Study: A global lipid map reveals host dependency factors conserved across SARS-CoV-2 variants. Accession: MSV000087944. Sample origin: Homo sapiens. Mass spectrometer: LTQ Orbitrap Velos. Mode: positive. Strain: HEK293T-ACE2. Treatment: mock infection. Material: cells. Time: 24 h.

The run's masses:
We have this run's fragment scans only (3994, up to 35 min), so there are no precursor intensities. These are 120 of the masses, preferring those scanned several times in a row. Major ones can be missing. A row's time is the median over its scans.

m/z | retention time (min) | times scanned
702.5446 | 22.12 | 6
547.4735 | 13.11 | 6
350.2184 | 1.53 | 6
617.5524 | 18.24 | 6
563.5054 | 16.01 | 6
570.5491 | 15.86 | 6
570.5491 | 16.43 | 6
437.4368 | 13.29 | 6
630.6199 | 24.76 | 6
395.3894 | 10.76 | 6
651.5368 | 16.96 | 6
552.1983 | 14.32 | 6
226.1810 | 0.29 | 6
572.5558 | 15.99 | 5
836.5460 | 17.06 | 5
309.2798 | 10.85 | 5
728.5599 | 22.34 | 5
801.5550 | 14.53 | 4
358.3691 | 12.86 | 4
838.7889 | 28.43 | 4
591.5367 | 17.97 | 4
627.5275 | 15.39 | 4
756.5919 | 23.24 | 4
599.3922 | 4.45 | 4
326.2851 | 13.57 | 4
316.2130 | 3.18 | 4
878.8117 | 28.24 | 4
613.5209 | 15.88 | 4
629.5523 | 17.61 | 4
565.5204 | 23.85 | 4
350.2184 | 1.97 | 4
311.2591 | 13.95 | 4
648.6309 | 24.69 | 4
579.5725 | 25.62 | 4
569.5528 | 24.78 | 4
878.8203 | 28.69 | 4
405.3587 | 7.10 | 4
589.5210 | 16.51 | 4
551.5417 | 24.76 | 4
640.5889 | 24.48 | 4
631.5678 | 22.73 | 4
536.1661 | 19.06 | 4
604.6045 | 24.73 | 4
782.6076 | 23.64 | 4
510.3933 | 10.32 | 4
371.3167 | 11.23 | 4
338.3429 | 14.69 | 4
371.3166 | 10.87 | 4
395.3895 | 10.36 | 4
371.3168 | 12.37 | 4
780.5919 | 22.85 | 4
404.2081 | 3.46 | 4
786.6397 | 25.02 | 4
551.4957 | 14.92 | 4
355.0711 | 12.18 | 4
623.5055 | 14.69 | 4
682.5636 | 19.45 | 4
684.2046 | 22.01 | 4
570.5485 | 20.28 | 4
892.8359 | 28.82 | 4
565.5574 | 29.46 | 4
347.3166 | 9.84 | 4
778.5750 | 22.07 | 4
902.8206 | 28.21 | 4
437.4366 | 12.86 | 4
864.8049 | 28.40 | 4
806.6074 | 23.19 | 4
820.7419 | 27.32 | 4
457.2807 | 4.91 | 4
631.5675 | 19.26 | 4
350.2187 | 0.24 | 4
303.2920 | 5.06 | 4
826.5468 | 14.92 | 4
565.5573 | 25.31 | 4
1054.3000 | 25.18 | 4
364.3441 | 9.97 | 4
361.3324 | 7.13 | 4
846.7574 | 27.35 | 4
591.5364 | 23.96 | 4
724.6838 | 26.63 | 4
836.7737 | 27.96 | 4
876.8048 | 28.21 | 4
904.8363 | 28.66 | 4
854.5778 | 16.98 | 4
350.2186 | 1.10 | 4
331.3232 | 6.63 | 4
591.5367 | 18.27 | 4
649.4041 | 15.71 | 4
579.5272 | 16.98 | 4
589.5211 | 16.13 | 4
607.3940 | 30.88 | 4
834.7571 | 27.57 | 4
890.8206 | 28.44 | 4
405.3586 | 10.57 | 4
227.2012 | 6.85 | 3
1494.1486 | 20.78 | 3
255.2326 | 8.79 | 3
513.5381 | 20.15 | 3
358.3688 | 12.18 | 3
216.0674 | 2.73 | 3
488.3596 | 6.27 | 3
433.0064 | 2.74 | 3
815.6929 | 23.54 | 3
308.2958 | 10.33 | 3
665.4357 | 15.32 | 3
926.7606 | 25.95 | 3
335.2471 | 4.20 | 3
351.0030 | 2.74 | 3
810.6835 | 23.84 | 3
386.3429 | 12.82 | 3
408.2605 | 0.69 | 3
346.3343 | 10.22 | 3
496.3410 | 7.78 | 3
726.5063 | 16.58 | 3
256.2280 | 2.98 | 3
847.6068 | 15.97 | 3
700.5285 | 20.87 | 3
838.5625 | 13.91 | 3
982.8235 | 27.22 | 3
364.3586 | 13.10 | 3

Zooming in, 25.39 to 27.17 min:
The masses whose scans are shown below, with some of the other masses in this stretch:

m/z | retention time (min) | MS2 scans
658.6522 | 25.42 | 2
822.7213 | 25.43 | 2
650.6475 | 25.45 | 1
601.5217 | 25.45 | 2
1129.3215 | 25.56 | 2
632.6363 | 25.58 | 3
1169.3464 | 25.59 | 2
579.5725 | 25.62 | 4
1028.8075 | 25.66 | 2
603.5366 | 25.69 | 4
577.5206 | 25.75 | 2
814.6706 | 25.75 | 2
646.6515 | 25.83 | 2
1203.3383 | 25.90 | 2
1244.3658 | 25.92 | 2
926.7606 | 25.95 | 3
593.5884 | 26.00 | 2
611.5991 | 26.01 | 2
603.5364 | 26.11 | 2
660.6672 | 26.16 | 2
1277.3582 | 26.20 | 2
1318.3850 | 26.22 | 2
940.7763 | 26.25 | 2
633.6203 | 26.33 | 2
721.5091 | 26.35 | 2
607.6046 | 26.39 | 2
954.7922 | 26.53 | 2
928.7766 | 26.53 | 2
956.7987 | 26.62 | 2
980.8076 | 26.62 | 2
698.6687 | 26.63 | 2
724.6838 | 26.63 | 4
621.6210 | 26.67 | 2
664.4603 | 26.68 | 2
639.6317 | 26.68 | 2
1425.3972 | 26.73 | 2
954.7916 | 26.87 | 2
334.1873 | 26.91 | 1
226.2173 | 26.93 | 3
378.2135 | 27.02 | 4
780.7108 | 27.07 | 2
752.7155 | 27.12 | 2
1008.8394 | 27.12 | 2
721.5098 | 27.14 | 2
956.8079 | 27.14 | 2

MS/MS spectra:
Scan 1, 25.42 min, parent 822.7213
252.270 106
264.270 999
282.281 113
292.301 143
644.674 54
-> Fragment formulas: 292.301 C20H38N+, 264.270 C18H34N+. Tentatively the lipid HexCer 44:1;O2 (C50H97NO8, [M+H-H2O]+).

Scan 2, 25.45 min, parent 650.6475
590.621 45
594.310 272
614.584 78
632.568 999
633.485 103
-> Ion formula C42H84NO3+; adduct and structure open. A better scan would help confirm this. Some main peaks are unassigned, so the spectrum may be mixed.

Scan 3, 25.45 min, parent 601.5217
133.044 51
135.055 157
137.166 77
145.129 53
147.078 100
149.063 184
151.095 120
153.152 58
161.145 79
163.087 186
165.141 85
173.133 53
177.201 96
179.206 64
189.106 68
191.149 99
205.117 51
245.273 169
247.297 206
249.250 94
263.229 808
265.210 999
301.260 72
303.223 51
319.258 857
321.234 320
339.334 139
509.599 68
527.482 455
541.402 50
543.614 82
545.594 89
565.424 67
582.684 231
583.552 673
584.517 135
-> Ion formula probably C39H69O4+. A better scan would help confirm this. Some main peaks are unassigned, so the spectrum may be mixed.

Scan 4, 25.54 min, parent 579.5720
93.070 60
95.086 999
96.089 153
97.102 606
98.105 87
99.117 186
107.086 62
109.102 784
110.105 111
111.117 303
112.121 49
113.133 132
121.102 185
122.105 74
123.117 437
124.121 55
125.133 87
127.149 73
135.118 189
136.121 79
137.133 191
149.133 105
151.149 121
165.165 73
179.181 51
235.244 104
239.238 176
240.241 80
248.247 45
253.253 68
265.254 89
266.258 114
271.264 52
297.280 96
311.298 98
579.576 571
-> Tentative formulas, best first: C38H75O3+, score 0.70. Top candidate: [M+H]+ of C38H74O3. Under C38H75O3+: assigned ions: 109.102 C8H13+, 97.102 C7H13+, 95.086 C7H11+. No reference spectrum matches.

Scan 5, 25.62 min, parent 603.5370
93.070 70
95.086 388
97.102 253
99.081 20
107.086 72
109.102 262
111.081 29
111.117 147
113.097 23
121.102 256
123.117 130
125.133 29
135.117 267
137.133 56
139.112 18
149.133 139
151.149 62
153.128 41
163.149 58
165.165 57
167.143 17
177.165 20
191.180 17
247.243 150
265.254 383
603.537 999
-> Peaks explained: 265.254 C18H33O+, 95.086 C7H11+. Likely formula C39H72O5 ([M+H-H2O]+, ion C39H71O4+). Likely class: Glycerolipids.

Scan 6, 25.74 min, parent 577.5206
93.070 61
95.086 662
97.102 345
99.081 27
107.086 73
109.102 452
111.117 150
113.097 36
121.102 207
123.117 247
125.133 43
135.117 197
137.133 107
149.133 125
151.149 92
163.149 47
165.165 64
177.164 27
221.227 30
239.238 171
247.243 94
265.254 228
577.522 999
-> Assigned ions: 109.102 C8H13+, 95.086 C7H11+. Ion formula C37H69O4+; adduct and structure open. Likely class: Glycerolipids.

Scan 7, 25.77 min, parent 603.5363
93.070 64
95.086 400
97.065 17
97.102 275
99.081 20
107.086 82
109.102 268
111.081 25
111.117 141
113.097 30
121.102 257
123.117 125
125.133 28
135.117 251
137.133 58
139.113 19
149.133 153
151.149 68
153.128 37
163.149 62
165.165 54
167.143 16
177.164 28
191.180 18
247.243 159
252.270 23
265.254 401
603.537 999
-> Fragments: 265.254 C18H33O+, 109.102 C8H13+, 97.102 C7H13+, 95.086 C7H11+. Likely formula C39H72O5 ([M+H-H2O]+, ion C39H71O4+). Likely class: Glycerolipids.

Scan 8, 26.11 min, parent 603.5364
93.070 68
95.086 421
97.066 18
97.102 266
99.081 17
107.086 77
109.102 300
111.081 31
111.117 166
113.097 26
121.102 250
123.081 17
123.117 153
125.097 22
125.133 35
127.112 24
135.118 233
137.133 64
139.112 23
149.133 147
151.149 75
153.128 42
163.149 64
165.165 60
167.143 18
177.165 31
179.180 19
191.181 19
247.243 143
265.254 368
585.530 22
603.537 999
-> Peaks explained: 265.254 C18H33O+, 109.102 C8H13+, 95.086 C7H11+. Likely formula C39H72O5 ([M+H-H2O]+, ion C39H71O4+). Likely class: Glycerolipids.

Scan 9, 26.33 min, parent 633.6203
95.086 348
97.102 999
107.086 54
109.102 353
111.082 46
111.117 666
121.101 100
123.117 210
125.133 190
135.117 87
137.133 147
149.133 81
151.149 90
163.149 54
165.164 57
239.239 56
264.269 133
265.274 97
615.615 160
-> Tentative formulas, best first: C42H81O3+, score 0.83. Top candidate: [M+H]+ of C42H80O3. Under C42H81O3+: fragments: 111.117 C8H15+, 109.102 C8H13+, 97.102 C7H13+, 95.086 C7H11+. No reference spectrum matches.

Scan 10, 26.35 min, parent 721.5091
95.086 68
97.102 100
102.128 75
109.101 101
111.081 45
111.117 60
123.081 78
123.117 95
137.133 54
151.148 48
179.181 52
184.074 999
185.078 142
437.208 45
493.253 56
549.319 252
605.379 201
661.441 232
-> Fragments with one fitting formula: 123.117 C9H15+, 123.081 C8H11O+, 109.101 C8H13+, 102.128 C6H16N+, 97.102 C7H13+. No confident formula. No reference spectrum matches.

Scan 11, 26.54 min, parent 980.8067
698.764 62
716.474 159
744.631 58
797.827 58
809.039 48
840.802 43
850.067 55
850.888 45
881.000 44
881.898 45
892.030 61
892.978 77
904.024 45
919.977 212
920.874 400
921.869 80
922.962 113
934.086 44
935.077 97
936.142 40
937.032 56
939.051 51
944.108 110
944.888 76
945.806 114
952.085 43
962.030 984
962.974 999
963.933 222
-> Ion formula probably C58H111NO8P+. Some main peaks are unassigned, so the spectrum may be mixed.

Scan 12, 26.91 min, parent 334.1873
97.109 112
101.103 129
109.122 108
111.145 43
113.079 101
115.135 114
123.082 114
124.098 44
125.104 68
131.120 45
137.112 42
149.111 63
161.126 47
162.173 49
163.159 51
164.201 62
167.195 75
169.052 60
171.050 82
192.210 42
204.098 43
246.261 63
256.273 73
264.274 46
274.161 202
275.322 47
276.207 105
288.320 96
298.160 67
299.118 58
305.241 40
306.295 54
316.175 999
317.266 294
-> Ion formula probably C15H28NO7+. Some main peaks are unassigned, so the spectrum may be mixed.

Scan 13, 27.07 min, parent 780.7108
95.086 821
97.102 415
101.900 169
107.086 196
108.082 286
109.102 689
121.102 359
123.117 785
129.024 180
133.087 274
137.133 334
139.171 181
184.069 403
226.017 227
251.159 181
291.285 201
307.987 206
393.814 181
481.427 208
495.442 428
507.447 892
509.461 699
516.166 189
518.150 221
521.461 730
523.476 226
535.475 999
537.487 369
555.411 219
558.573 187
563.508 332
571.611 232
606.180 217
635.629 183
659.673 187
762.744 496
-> Precursor ion composition C48H94NO6+; no structure assigned.

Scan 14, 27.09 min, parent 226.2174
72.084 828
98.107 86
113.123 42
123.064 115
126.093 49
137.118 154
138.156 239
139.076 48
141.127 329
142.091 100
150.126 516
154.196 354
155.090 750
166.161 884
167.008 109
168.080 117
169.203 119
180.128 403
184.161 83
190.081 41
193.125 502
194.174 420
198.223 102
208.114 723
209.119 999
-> Precursor loses CO to 198.223. Peaks explained: 198.223 C13H28N+, 166.161 C11H20N+. Ion formula probably C14H28NO+. Some main peaks are unassigned, so the spectrum may be mixed.

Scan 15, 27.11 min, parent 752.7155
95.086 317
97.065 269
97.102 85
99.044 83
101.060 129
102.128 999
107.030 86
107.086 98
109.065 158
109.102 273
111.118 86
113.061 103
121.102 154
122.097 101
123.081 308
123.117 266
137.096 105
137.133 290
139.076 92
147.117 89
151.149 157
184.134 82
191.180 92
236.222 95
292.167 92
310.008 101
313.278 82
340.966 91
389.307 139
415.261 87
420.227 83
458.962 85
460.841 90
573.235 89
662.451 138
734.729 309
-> Ion formula probably C47H94NO5+. A better scan would help confirm this.

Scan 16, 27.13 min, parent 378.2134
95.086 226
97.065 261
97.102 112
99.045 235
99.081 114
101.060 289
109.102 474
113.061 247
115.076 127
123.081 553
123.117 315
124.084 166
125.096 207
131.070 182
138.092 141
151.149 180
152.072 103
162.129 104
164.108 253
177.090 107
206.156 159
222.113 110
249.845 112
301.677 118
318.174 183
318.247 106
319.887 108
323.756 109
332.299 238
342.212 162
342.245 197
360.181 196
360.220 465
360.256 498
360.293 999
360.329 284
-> Ion formula probably C17H32NO8+. The call may need more than this one scan.

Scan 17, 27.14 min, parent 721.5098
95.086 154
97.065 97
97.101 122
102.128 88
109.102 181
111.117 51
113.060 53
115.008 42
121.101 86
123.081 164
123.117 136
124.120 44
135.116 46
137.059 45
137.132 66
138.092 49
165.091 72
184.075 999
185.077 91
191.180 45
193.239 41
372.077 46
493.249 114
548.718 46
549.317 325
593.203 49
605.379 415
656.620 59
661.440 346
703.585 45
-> Fragments with one fitting formula: 123.117 C9H15+, 123.081 C8H11O+, 109.102 C8H13+, 97.101 C7H13+, 95.086 C7H11+. No confident formula. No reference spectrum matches.

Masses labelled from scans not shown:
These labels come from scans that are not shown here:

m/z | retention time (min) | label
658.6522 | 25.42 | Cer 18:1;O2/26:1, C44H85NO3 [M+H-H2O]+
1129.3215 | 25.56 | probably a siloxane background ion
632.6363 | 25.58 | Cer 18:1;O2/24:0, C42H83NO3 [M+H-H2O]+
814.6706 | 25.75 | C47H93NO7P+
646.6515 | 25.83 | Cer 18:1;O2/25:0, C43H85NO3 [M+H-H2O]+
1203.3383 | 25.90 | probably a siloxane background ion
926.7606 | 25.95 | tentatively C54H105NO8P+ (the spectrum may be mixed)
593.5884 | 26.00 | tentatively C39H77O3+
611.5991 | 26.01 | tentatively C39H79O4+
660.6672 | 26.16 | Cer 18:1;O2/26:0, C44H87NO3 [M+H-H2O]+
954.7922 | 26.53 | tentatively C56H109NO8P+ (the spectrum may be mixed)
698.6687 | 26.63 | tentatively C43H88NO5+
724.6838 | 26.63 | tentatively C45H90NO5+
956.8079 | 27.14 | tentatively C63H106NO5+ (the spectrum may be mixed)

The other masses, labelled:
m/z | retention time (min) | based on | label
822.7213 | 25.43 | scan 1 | tentatively HexCer 44:1;O2, C50H97NO8 [M+H-H2O]+
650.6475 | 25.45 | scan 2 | probably C42H84NO3+ (the spectrum may be mixed)
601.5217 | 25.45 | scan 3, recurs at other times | tentatively C39H69O4+ (the spectrum may be mixed) (perhaps background, or a peak's tail)
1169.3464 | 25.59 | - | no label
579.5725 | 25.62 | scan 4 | no label
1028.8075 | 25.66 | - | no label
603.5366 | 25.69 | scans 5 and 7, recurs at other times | probably C39H72O5 [M+H-H2O]+ (perhaps background, or a peak's tail)
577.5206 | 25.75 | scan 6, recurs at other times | C37H69O4+ (perhaps background, or a peak's tail)
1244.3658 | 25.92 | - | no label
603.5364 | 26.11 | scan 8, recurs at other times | probably C39H72O5 [M+H-H2O]+ (perhaps background, or a peak's tail)
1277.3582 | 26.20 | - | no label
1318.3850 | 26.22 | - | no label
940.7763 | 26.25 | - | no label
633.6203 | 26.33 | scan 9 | no label
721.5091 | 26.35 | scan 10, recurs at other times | no label (perhaps background, or a peak's tail)
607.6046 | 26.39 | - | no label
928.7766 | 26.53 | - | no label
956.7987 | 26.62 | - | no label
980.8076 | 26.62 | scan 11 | tentatively C58H111NO8P+ (the spectrum may be mixed)
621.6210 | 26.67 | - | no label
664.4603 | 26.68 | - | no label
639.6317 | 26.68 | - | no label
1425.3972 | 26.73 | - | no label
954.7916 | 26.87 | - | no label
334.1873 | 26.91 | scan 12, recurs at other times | tentatively C15H28NO7+ (the spectrum may be mixed) (perhaps background, or a peak's tail)
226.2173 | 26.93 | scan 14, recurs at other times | tentatively C14H28NO+ (the spectrum may be mixed) (perhaps background, or a peak's tail)
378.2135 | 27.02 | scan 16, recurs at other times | tentatively C17H32NO8+ (perhaps background, or a peak's tail)
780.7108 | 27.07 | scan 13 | C48H94NO6+
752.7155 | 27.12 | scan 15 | tentatively C47H94NO5+
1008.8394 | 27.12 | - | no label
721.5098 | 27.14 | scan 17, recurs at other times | no label (perhaps background, or a peak's tail)